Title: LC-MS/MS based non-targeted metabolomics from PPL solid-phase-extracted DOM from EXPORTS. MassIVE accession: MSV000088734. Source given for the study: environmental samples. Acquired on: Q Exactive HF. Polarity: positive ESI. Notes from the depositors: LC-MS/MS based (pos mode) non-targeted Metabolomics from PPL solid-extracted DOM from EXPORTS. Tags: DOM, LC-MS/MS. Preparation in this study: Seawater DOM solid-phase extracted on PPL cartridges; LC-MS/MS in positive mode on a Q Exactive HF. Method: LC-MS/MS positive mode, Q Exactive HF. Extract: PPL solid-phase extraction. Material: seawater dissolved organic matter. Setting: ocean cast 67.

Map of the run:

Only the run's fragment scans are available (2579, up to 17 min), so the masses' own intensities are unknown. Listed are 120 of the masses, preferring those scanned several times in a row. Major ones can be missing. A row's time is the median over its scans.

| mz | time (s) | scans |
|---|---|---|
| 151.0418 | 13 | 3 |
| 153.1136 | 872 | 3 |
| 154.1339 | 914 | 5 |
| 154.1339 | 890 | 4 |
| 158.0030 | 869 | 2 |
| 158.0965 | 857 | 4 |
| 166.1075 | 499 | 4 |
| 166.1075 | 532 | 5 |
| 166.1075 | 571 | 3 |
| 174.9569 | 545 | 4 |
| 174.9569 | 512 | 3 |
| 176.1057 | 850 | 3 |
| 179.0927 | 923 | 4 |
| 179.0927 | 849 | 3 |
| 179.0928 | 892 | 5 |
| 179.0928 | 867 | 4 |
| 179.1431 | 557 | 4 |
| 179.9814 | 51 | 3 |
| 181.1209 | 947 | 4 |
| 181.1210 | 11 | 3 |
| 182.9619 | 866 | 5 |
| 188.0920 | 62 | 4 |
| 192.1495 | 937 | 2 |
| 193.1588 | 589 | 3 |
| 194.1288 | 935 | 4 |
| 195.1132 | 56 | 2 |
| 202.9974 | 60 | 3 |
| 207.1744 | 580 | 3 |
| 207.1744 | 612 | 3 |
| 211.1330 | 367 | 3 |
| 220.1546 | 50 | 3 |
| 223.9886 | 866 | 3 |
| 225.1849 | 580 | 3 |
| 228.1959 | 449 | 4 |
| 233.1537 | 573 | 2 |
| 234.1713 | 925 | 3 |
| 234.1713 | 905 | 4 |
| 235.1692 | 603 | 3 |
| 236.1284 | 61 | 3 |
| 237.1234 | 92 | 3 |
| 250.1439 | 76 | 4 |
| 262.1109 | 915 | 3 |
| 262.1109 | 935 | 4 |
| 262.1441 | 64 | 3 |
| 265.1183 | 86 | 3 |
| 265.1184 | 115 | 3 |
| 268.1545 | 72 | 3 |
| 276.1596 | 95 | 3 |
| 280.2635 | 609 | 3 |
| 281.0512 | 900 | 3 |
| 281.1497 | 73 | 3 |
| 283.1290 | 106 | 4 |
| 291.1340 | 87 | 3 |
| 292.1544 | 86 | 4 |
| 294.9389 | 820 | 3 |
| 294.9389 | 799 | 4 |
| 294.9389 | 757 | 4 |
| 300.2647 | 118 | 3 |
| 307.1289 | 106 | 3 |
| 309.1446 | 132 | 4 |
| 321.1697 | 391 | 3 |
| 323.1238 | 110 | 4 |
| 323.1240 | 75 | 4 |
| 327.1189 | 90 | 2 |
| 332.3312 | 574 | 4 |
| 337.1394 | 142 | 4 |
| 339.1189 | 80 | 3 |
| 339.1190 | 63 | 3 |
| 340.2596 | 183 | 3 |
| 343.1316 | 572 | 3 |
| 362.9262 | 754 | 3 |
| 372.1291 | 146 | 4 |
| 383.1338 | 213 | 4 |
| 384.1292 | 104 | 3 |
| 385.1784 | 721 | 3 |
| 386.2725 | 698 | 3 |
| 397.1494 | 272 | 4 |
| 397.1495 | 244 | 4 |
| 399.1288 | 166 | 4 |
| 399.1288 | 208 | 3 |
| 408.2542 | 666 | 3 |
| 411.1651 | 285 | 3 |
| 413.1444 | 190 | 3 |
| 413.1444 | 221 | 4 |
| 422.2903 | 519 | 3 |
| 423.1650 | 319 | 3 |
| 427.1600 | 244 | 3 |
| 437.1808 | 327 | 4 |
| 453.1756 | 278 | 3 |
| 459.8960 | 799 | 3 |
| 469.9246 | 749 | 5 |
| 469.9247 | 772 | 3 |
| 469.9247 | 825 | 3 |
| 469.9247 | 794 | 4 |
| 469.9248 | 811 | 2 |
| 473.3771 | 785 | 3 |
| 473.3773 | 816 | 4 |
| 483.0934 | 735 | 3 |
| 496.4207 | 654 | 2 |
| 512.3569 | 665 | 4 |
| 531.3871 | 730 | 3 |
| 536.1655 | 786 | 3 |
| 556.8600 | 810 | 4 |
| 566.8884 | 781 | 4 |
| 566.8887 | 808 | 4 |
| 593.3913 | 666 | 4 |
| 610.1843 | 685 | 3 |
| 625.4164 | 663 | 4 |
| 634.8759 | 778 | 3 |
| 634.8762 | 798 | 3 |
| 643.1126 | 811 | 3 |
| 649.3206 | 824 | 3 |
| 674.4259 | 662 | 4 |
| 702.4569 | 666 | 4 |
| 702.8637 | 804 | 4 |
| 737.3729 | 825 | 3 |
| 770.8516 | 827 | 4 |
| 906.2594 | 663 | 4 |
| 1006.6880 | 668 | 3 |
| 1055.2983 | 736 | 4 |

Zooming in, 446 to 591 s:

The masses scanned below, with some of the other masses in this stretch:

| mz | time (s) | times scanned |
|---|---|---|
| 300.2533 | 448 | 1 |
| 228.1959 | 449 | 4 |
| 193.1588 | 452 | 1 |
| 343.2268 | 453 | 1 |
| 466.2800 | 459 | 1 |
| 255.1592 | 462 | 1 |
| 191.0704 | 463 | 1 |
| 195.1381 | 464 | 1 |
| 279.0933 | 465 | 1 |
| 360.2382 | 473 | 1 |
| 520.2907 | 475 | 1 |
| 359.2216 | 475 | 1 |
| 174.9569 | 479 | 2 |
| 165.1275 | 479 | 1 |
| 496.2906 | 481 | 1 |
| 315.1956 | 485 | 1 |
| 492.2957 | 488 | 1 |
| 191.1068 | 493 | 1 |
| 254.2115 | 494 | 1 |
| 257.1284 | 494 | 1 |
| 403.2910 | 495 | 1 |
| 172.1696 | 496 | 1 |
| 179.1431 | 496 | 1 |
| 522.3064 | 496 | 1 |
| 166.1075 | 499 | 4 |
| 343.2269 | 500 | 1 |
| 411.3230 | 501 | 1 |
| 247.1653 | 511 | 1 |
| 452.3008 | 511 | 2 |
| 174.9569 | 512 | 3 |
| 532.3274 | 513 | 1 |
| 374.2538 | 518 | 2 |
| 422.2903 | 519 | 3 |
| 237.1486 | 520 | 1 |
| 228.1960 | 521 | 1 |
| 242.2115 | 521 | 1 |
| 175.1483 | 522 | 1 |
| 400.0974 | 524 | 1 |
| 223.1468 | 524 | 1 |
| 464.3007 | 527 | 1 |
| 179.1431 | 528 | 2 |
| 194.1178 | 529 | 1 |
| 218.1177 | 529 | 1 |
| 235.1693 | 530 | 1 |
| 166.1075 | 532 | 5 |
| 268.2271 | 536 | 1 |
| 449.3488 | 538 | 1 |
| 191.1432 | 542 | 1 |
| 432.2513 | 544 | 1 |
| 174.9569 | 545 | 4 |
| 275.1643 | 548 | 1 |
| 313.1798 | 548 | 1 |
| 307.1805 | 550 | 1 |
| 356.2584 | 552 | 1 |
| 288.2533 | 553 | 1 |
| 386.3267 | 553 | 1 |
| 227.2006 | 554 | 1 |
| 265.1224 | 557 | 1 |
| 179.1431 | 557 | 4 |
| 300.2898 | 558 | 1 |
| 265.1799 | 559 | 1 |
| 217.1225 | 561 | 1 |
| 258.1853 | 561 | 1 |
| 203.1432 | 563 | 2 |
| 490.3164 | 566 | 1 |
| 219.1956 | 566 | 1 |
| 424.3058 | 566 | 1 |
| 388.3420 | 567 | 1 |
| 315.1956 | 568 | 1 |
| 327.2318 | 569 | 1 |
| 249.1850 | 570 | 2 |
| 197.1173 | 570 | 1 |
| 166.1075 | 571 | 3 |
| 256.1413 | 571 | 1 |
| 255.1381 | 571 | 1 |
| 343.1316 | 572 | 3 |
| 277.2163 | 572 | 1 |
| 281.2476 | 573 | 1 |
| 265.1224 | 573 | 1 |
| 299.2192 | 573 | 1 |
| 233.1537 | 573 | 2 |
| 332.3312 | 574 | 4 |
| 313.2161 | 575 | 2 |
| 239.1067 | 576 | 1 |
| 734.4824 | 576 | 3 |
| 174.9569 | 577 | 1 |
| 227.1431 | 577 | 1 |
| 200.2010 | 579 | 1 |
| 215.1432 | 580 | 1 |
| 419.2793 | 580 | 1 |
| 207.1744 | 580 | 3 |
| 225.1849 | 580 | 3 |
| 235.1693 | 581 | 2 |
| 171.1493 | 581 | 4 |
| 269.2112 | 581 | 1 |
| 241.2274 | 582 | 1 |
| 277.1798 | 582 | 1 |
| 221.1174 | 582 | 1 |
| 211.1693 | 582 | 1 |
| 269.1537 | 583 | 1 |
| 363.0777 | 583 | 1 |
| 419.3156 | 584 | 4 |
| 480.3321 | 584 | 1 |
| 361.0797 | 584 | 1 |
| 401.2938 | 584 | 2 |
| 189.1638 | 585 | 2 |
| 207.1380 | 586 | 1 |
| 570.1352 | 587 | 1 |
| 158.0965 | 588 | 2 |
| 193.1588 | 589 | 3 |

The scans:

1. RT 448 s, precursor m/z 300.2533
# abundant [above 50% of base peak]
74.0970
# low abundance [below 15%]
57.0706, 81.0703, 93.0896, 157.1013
C17H34NO3+; most likely C17H33NO3 as [M+H]+. No structure assigned. (p = 0.90).
Fragment ions:
- 57.0706 C4H9+
- 74.0970 C4H12N+
- 81.0703 C6H9+
- 157.1013 C12H13+

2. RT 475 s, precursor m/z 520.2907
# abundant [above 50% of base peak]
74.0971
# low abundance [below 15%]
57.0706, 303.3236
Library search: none. Tentative formulas, best first: C28H42NO8+, score 0.44. Low-mass fragments fit 74.0971 C4H12N+.

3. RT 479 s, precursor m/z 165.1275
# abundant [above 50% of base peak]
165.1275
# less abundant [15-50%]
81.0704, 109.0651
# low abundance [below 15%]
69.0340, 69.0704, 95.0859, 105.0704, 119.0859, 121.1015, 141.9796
Composition C11H17O+; not identified further. (p = 1.00).
Fragment ions:
- 69.0340 C4H5O+
- 69.0704 C5H9+
- 81.0704 C6H9+
- 95.0859 C7H11+
- 105.0704 C8H9+
- 109.0651 C7H9O+
- 119.0859 C9H11+
- 121.1015 C9H13+
- 165.1275 C11H17O+ precursor

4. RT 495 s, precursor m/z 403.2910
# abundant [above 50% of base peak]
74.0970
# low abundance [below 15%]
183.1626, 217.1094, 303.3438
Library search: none. Tentative formulas, best first: C19H39N4O5+, score 0.13. Low-mass fragments fit 74.0970 C4H12N+.

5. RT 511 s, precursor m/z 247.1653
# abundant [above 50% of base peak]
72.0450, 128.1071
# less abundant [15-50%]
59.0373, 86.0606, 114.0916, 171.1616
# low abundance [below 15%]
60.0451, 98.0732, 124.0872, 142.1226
C11H23N2O4+; most likely C11H22N2O4 as [M+H]+. No structure assigned. (p = 0.98).
Candidates for C11H22N2O4 [M+H]+, with the chance of each:
- NC(=O)CCCCCCCCCCO[N+](=O)[O-] (in silico): 0.10
- something else: 0.90
Fragment ions:
- 60.0451 C2H6NO+
- 72.0450 C3H6NO+
- 86.0606 C4H8NO+
- 114.0916 C6H12NO+
- 128.1071 C7H14NO+
- 142.1226 C8H16NO+

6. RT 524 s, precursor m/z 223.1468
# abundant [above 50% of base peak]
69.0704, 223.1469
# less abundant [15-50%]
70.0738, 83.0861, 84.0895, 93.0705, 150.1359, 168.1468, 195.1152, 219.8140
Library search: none. No formula scored well. Neutral losses: C2H4 to 195.1152. Low-mass fragments fit 93.0705 C7H9+, 83.0861 C6H11+, 69.0704 C5H9+.

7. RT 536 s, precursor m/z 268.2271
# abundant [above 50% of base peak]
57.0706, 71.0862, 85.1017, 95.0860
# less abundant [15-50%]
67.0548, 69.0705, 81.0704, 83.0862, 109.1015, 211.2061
Composition C16H30NO2+; not identified further. (p = 1.00).
Candidates for C16H31NO3 [M+H-H2O]+, with the chance of each:
- Gly-C14:0, CCCCCCCCCCCCCC(=O)NCC(=O)O: 0.20
- something else: 0.80
Fragment ions:
- 57.0706 C4H9+
- 67.0548 C5H7+
- 69.0705 C5H9+
- 71.0862 C5H11+
- 81.0704 C6H9+
- 83.0862 C6H11+
- 85.1017 C6H13+
- 95.0860 C7H11+
- 109.1015 C8H13+
- 211.2061 C14H27O+

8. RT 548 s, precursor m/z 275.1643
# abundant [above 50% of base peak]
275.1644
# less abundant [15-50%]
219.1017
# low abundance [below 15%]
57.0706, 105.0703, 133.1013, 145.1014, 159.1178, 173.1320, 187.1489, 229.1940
Composition C17H23O3+; not identified further. (p = 0.99).
Fragment ions:
- 57.0706 C4H9+
- 105.0703 C8H9+
- 133.1013 C10H13+
- 145.1014 C11H13+
- 159.1178 C12H15+
- 187.1489 C14H19+
- 219.1017 C13H15O3+
- 275.1644 C17H23O3+ precursor

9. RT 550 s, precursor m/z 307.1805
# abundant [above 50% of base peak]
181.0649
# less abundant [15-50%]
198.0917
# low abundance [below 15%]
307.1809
Composition C20H23N2O+; not identified further. (p = 0.98).
Fragment ions:
- 181.0649 C13H9O+
- 198.0917 C13H12NO+
- 307.1809 C20H23N2O+ precursor

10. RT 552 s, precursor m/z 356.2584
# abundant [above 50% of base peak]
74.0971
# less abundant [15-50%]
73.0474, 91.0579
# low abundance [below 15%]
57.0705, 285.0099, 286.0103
Composition C23H34NO2+; not identified further. Another ion of the same compound would help confirm this. (p = 0.97).
Fragment ions:
- 57.0705 C4H9+
- 74.0971 C4H12N+

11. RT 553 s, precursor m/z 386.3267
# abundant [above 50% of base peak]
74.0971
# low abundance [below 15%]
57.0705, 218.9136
Composition C22H44NO4+; not identified further. (p = 1.00).
Fragment ions:
- 57.0705 C4H9+
- 74.0971 C4H12N+

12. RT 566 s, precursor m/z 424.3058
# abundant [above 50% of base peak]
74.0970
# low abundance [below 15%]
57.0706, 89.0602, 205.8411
Composition C24H42NO5+; not identified further. (p = 0.90).
Fragment ions:
- 57.0706 C4H9+
- 74.0970 C4H12N+

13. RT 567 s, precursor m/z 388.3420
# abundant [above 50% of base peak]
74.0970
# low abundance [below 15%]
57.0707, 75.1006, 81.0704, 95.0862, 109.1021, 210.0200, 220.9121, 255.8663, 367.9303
Composition C22H46NO4+; not identified further. (p = 1.00).
Fragment ions:
- 57.0707 C4H9+
- 81.0704 C6H9+
- 95.0862 C7H11+
- 109.1021 C8H13+

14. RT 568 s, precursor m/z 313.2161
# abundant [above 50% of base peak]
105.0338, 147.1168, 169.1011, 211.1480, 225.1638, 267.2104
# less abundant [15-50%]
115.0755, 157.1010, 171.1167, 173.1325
Composition C21H29O2+; not identified further. (p = 1.00). Class: Prenol lipids.
Fragment ions:
- 105.0338 C7H5O+
- 115.0755 C6H11O2+
- 147.1168 C11H15+
- 157.1010 C12H13+
- 169.1011 C13H13+
- 171.1167 C13H15+
- 173.1325 C13H17+
- 211.1480 C16H19+
- 225.1638 C17H21+

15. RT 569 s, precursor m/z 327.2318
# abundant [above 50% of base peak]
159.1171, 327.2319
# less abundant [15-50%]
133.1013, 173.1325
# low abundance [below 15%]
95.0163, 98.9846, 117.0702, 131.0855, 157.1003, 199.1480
C22H31O2+; most likely C22H30O2 as [M+H]+. No structure assigned. (p = 0.72). Class: Prenol lipids.
Candidates for C22H30O2 [M+H]+, with the chance of each:
- CC(C)c1ccc2c(c1)CCC1C(C)(C=CC(=O)O)CCCC21C: 0.32
- C=Cc1cc2c(cc1C(C)C)CCC1C(C)(C(=O)O)CCCC21C: 0.17
- something else: 0.51
Fragment ions:
- 117.0702 C9H9+
- 131.0855 C10H11+
- 133.1013 C10H13+
- 159.1171 C12H15+
- 173.1325 C13H17+
- 199.1480 C15H19+
- 327.2319 C22H31O2+ precursor

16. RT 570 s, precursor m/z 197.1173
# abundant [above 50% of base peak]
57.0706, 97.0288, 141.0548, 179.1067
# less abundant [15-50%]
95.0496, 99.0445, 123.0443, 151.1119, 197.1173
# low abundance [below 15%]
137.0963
C11H17O3+; most likely C11H16O3 as [M+H]+. No structure assigned. (p = 0.80).
Fragment ions:
- 57.0706 C4H9+
- 95.0496 C6H7O+
- 97.0288 C5H5O2+
- 99.0445 C5H7O2+
- 123.0443 C7H7O2+
- 137.0963 C9H13O+
- 141.0548 C7H9O3+
- 151.1119 C10H15O+
- 179.1067 C11H15O2+
- 197.1173 C11H17O3+ precursor

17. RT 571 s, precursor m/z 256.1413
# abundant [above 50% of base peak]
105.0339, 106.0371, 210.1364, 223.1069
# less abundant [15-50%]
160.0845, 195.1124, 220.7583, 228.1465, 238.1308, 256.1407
Composition C17H19O2+; not identified further. The selected precursor is its M+1 isotope peak.

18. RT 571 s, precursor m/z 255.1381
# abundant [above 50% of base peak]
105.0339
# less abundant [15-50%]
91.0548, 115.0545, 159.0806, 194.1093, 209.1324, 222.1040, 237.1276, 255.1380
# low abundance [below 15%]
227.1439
C17H19O2+; most likely C17H18O2 as [M+H]+. No structure assigned. (p = 0.87).
Fragment ions:
- 91.0548 C7H7+
- 105.0339 C7H5O+
- 115.0545 C9H7+
- 159.0806 C11H11O+
- 194.1093 C15H14+•
- 209.1324 C16H17+
- 222.1040 C16H14O+•
- 227.1439 C16H19O+
- 237.1276 C17H17O+
- 255.1380 C17H19O2+ precursor

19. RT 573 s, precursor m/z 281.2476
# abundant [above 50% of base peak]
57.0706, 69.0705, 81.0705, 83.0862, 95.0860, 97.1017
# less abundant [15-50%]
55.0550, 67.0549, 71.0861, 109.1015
Composition C18H33O2+; not identified further. (p = 1.00). Class: Fatty Acyls.
Fragment ions:
- 55.0550 C4H7+
- 57.0706 C4H9+
- 67.0549 C5H7+
- 69.0705 C5H9+
- 71.0861 C5H11+
- 81.0705 C6H9+
- 83.0862 C6H11+
- 95.0860 C7H11+
- 97.1017 C7H13+
- 109.1015 C8H13+

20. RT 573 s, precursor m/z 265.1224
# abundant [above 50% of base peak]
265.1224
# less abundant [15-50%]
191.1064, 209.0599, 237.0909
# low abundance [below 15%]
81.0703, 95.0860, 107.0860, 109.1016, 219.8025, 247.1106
C18H17O2+; most likely C18H16O2 as [M+H]+. No structure assigned. (p = 0.84).
Fragment ions:
- 81.0703 C6H9+
- 95.0860 C7H11+
- 107.0860 C8H11+
- 209.0599 C14H9O2+
- 237.0909 C16H13O2+
- 265.1224 C18H17O2+ precursor

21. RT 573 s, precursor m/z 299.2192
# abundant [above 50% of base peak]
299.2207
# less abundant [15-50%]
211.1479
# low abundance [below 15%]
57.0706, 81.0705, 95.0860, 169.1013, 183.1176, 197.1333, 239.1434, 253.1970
Composition C15H32NaO4+; not identified further. Another ion of the same compound would help confirm this.

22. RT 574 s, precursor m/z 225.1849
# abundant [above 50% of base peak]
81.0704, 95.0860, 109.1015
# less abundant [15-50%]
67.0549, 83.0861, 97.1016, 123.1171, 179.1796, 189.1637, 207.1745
Composition C14H25O2+; not identified further. (p = 1.00).
Fragment ions:
- 67.0549 C5H7+
- 81.0704 C6H9+
- 83.0861 C6H11+
- 95.0860 C7H11+
- 97.1016 C7H13+
- 109.1015 C8H13+
- 123.1171 C9H15+
- 179.1796 C13H23+
- 189.1637 C14H21+
- 207.1745 C14H23O+

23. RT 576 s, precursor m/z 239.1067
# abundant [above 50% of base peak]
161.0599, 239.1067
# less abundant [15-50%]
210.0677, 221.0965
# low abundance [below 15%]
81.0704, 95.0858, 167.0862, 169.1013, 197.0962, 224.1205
Composition C16H15O2+; not identified further. (p = 1.00).
Fragment ions:
- 81.0704 C6H9+
- 161.0599 C10H9O2+
- 167.0862 C13H11+
- 169.1013 C13H13+
- 197.0962 C14H13O+
- 210.0677 C14H10O2+•
- 221.0965 C16H13O+
- 239.1067 C16H15O2+ precursor

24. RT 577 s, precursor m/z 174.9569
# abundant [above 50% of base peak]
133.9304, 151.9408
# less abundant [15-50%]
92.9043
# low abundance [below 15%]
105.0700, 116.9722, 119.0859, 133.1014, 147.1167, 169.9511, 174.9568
Likely inorganic or metal-containing ion. (p = 0.80)

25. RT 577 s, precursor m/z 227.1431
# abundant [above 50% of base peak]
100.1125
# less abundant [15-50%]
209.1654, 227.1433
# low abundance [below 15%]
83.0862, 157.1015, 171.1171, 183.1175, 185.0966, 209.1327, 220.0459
Tentative composition C16H19O+. Another ion of the same compound would help confirm this.

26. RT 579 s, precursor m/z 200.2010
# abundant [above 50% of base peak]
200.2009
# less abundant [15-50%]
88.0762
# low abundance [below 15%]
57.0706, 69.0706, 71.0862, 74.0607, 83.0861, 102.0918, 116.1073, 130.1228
[M+H]+ of C12H25NO; probably Dodecanamide, CCCCCCCCCCCC(N)=O or a near isomer. (p = 0.76). Class: Fatty Acyls.
Fragment ions:
- 57.0706 C4H9+
- 69.0706 C5H9+
- 71.0862 C5H11+
- 74.0607 C3H8NO+
- 83.0861 C6H11+
- 88.0762 C4H10NO+
- 102.0918 C5H12NO+
- 116.1073 C6H14NO+
- 130.1228 C7H16NO+
- 200.2009 C12H26NO+ precursor

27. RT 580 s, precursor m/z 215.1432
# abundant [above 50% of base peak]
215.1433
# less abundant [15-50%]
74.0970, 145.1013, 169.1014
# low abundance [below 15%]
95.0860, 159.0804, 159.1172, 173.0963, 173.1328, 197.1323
Composition C15H19O+; not identified further. (p = 1.00).
Fragment ions:
- 95.0860 C7H11+
- 145.1013 C11H13+
- 159.0804 C11H11O+
- 159.1172 C12H15+
- 169.1014 C13H13+
- 173.0963 C12H13O+
- 173.1328 C13H17+
- 197.1323 C15H17+
- 215.1433 C15H19O+ precursor

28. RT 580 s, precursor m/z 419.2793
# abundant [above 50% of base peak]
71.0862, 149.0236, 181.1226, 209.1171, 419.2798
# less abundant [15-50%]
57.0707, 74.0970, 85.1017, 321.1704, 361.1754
[M+H]+ of C25H38O5; probably smenopyrone, CCc1oc(C(C)C(O)C(C)C2=C(C)C(=O)C(C)C(C(C)CC)O2)c(C)c(=O)c1C or a near isomer. (p = 0.82).
Candidates for C25H38O5 [M+H]+, with the chance of each:
- smenopyrone, CCc1oc(C(C)C(O)C(C)C2=C(C)C(=O)C(C)C(C(C)CC)O2)c(C)c(=O)c1C: 0.46
- something else: 0.54
Fragment ions:
- 57.0707 C4H9+
- 71.0862 C5H11+
- 85.1017 C6H13+
- 149.0236 C8H5O3+
- 181.1226 C11H17O2+
- 209.1171 C12H17O3+
- 321.1704 C18H25O5+
- 419.2798 C25H39O5+ precursor

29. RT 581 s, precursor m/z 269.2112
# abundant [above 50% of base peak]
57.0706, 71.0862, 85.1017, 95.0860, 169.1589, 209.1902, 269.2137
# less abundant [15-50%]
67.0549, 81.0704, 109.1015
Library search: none. No formula scored well. Neutral losses: C2H4O2 to 209.1902. Low-mass fragments fit 169.1589 C11H21O+, 109.1015 C8H13+, 95.0860 C7H11+, 85.1017 C6H13+, 81.0704 C6H9+, 71.0862 C5H11+, 67.0549 C5H7+.

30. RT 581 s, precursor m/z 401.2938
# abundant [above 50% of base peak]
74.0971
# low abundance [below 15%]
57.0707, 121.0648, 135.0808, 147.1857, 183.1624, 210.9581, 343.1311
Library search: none. No formula scored well. Low-mass fragments fit 135.0808 C9H11O+, 121.0648 C8H9O+, 74.0971 C4H12N+.

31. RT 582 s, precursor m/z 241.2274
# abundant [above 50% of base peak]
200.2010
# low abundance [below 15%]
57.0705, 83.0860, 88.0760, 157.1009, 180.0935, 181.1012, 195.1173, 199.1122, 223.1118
Composition C14H29N2O+; not identified further. (p = 0.95).
Fragment ions:
- 57.0705 C4H9+
- 83.0860 C6H11+
- 88.0760 C4H10NO+
- 200.2010 C12H26NO+

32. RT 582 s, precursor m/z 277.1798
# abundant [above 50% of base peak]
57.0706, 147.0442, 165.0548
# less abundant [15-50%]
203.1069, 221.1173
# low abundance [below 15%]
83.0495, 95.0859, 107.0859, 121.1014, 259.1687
[M+H]+ of C17H24O3; best candidate, uncertain: 3,5-Di-tert-butyl-4-hydroxycinnamic acid, (E)-, CC(C)(C)c1cc(C=CC(=O)O)cc(C(C)(C)C)c1O. (p = 0.69). Class: Cinnamic acids and derivatives.
Candidates for C17H24O3 [M+H]+, with the chance of each:
- 3,5-Di-tert-butyl-4-hydroxycinnamic acid, (E)-, CC(C)(C)c1cc(C=CC(=O)O)cc(C(C)(C)C)c1O: 0.69
- 6,8-ditert-butyl-2-hydroxy-2,3-dihydrochromen-4-one, CC(C)(C)c1cc2c(c(C(C)(C)C)c1)OC(O)CC2=O: 0.04
- something else: 0.27
Fragment ions:
- 57.0706 C4H9+
- 83.0495 C5H7O+
- 95.0859 C7H11+
- 107.0859 C8H11+
- 121.1014 C9H13+
- 147.0442 C9H7O2+
- 165.0548 C9H9O3+
- 203.1069 C13H15O2+
- 221.1173 C13H17O3+

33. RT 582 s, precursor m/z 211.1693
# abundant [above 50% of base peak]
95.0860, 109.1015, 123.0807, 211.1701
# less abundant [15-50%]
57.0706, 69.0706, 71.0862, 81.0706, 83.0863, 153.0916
C13H23O2+; most likely C13H22O2 as [M+H]+. No structure assigned. (p = 0.85).
Fragment ions:
- 57.0706 C4H9+
- 69.0706 C5H9+
- 71.0862 C5H11+
- 81.0706 C6H9+
- 83.0863 C6H11+
- 95.0860 C7H11+
- 109.1015 C8H13+
- 123.0807 C8H11O+
- 153.0916 C9H13O2+
- 211.1701 C13H23O2+ precursor

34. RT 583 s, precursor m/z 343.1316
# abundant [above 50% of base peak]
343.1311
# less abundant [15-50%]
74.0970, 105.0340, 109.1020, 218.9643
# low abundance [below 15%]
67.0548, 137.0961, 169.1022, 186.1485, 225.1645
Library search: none. No formula scored well. Low-mass fragments fit 169.1022 C13H13+, 137.0961 C9H13O+, 109.1020 C8H13+, 74.0970 C4H12N+, 67.0548 C5H7+.

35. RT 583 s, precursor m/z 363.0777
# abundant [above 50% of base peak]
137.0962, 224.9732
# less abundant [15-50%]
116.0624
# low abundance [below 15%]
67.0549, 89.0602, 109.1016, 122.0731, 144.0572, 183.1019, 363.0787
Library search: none. No formula scored well. Low-mass fragments fit 137.0962 C9H13O+, 109.1016 C8H13+, 89.0602 C4H9O2+.

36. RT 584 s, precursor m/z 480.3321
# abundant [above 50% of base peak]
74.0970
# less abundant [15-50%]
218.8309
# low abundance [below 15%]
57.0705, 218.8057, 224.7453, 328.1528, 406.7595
Tentative composition C27H46NO6+. (p = 0.52).
Fragment ions:
- 57.0705 C4H9+
- 74.0970 C4H12N+

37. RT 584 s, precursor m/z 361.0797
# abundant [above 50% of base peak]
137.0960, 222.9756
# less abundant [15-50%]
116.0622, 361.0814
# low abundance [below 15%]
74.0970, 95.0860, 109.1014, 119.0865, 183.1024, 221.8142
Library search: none. No formula scored well. Low-mass fragments fit 109.1014 C8H13+, 95.0860 C7H11+, 74.0970 C4H12N+.

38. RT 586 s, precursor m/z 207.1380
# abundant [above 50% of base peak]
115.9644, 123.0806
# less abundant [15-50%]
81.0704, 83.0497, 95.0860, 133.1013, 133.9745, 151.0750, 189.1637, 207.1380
Composition C13H19O2+; not identified further. (p = 0.97).
Fragment ions:
- 81.0704 C6H9+
- 83.0497 C5H7O+
- 95.0860 C7H11+
- 123.0806 C8H11O+
- 133.1013 C10H13+
- 151.0750 C9H11O2+
- 207.1380 C13H19O2+ precursor

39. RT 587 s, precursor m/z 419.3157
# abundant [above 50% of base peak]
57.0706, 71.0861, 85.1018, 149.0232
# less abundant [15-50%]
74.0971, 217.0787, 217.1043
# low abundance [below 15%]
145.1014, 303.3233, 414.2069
C26H43O4+; most likely C26H42O4 as [M+H]+. No structure assigned. (p = 0.93). Class: Benzene and substituted derivatives.
Fragment ions:
- 57.0706 C4H9+
- 71.0861 C5H11+
- 85.1018 C6H13+
- 145.1014 C11H13+
- 149.0232 C8H5O3+

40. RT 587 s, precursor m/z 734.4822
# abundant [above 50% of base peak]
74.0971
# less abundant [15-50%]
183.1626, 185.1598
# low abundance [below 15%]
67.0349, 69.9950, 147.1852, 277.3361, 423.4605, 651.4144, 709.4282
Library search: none. Tentative formulas, best first: C34H73NO13P+, score 0.13. Low-mass fragments fit 74.0971 C4H12N+.

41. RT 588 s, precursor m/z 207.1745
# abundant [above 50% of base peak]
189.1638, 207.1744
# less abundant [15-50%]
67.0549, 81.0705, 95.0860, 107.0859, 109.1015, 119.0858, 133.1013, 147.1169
Composition C14H23O+; not identified further. (p = 1.00).
Fragment ions:
- 67.0549 C5H7+
- 81.0705 C6H9+
- 95.0860 C7H11+
- 107.0859 C8H11+
- 109.1015 C8H13+
- 119.0858 C9H11+
- 133.1013 C10H13+
- 147.1169 C11H15+
- 189.1638 C14H21+
- 207.1744 C14H23O+ precursor

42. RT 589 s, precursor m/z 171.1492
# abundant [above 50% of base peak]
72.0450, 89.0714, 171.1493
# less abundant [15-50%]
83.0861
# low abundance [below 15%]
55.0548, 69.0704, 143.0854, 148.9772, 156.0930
C9H19N2O+; most likely C9H18N2O as [M+H]+. No structure assigned. (p = 0.89).
Candidates for C9H18N2O [M+H]+, with the chance of each:
- 3-Cyclohexyl-1,1-dimethylurea, CN(C)C(=O)NC1CCCCC1: 0.14
- something else: 0.86
Fragment ions:
- 55.0548 C4H7+
- 69.0704 C5H9+
- 72.0450 C3H6NO+
- 83.0861 C6H11+
- 89.0714 C3H9N2O+
- 171.1493 C9H19N2O+ precursor

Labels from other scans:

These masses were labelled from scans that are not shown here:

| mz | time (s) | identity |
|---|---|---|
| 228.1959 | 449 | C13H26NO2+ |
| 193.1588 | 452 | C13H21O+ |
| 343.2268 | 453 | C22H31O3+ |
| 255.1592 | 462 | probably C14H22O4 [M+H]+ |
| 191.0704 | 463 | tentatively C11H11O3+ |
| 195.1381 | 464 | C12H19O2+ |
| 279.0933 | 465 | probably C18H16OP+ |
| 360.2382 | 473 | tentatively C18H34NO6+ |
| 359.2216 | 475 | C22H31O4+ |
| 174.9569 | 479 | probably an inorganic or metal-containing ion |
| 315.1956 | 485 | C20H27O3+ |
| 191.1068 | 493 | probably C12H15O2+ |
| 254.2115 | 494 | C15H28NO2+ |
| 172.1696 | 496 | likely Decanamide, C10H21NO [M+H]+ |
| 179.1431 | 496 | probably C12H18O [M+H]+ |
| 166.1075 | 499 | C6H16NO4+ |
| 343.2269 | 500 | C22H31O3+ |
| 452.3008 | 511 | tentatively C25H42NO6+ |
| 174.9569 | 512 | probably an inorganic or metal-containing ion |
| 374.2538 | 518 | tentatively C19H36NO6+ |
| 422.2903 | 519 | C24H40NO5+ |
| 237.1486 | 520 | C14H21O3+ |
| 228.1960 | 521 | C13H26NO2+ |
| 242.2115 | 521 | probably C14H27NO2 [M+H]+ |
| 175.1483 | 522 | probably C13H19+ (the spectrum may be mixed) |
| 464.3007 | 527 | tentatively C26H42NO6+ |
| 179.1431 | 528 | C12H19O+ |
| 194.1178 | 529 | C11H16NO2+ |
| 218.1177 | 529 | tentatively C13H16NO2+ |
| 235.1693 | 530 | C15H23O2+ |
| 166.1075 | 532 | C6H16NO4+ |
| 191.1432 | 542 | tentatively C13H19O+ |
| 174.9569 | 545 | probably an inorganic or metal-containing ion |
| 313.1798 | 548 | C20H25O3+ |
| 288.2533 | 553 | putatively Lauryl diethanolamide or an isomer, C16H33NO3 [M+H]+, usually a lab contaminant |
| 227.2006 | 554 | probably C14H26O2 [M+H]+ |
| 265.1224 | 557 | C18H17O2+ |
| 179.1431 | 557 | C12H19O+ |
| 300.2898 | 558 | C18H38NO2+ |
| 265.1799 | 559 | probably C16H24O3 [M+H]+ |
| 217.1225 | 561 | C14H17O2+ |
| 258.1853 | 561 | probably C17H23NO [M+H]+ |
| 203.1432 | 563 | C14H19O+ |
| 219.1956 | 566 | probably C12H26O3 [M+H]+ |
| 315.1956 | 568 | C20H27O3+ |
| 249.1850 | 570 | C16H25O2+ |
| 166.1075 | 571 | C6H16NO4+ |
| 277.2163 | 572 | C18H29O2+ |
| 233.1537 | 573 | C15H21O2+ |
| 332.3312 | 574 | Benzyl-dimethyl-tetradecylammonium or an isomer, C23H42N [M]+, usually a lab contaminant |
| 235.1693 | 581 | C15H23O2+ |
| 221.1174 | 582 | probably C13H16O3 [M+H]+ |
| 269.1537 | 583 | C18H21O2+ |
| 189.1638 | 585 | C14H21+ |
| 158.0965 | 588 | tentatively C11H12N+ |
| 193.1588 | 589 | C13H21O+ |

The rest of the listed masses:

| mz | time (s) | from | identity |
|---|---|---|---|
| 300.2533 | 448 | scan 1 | probably C17H33NO3 [M+H]+ |
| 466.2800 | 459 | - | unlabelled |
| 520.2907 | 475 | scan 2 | unlabelled |
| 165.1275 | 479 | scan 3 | C11H17O+ |
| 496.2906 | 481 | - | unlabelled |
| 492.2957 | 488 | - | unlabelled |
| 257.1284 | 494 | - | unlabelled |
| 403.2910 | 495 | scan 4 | unlabelled |
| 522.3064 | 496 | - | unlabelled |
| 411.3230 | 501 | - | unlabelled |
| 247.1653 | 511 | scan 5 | probably C11H22N2O4 [M+H]+ |
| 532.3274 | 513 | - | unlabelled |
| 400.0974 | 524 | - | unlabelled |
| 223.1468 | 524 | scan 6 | unlabelled |
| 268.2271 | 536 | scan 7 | C16H30NO2+ |
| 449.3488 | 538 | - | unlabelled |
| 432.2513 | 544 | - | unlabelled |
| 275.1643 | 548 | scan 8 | C17H23O3+ |
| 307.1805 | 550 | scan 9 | C20H23N2O+ |
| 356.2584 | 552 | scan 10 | probably C23H34NO2+ |
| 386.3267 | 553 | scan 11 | C22H44NO4+ |
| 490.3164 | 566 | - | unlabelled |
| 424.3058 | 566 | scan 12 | C24H42NO5+ |
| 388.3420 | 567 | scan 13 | C22H46NO4+ |
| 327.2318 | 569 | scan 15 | probably C22H30O2 [M+H]+ |
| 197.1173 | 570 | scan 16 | probably C11H16O3 [M+H]+ |
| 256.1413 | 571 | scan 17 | perhaps an isotope peak of C17H19O2+ |
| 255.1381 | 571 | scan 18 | probably C17H18O2 [M+H]+ |
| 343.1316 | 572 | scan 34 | unlabelled |
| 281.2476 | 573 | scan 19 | C18H33O2+ |
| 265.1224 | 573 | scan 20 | probably C18H16O2 [M+H]+ |
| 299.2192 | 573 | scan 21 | probably C15H32NaO4+ |
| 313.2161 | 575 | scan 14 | C21H29O2+ |
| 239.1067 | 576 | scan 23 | C16H15O2+ |
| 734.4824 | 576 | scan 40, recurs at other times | unlabelled (perhaps background, or a peak's tail) |
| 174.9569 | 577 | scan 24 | probably an inorganic or metal-containing ion |
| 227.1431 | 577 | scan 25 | tentatively C16H19O+ |
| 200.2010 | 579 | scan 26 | likely Dodecanamide or an isomer, C12H25NO [M+H]+, usually a lab contaminant |
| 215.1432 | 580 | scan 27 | C15H19O+ |
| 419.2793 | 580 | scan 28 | likely smenopyrone or an isomer, C25H38O5 [M+H]+ |
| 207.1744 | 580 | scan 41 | C14H23O+ |
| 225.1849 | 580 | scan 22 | C14H25O2+ |
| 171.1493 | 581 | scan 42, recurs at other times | probably C9H18N2O [M+H]+ (perhaps background, or a peak's tail) |
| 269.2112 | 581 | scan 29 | unlabelled |
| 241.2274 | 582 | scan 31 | C14H29N2O+ |
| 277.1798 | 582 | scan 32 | tentatively 3,5-Di-tert-butyl-4-hydroxycinnamic acid, (E)-, C17H24O3 [M+H]+, usually a lab contaminant |
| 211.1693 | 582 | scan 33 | probably C13H22O2 [M+H]+ |
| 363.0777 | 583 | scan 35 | unlabelled |
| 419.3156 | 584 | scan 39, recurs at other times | probably C26H42O4 [M+H]+ (perhaps background, or a peak's tail) |
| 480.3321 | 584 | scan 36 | tentatively C27H46NO6+ |
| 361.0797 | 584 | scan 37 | unlabelled |
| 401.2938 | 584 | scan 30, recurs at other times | unlabelled (perhaps background, or a peak's tail) |
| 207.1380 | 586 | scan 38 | C13H19O2+ |
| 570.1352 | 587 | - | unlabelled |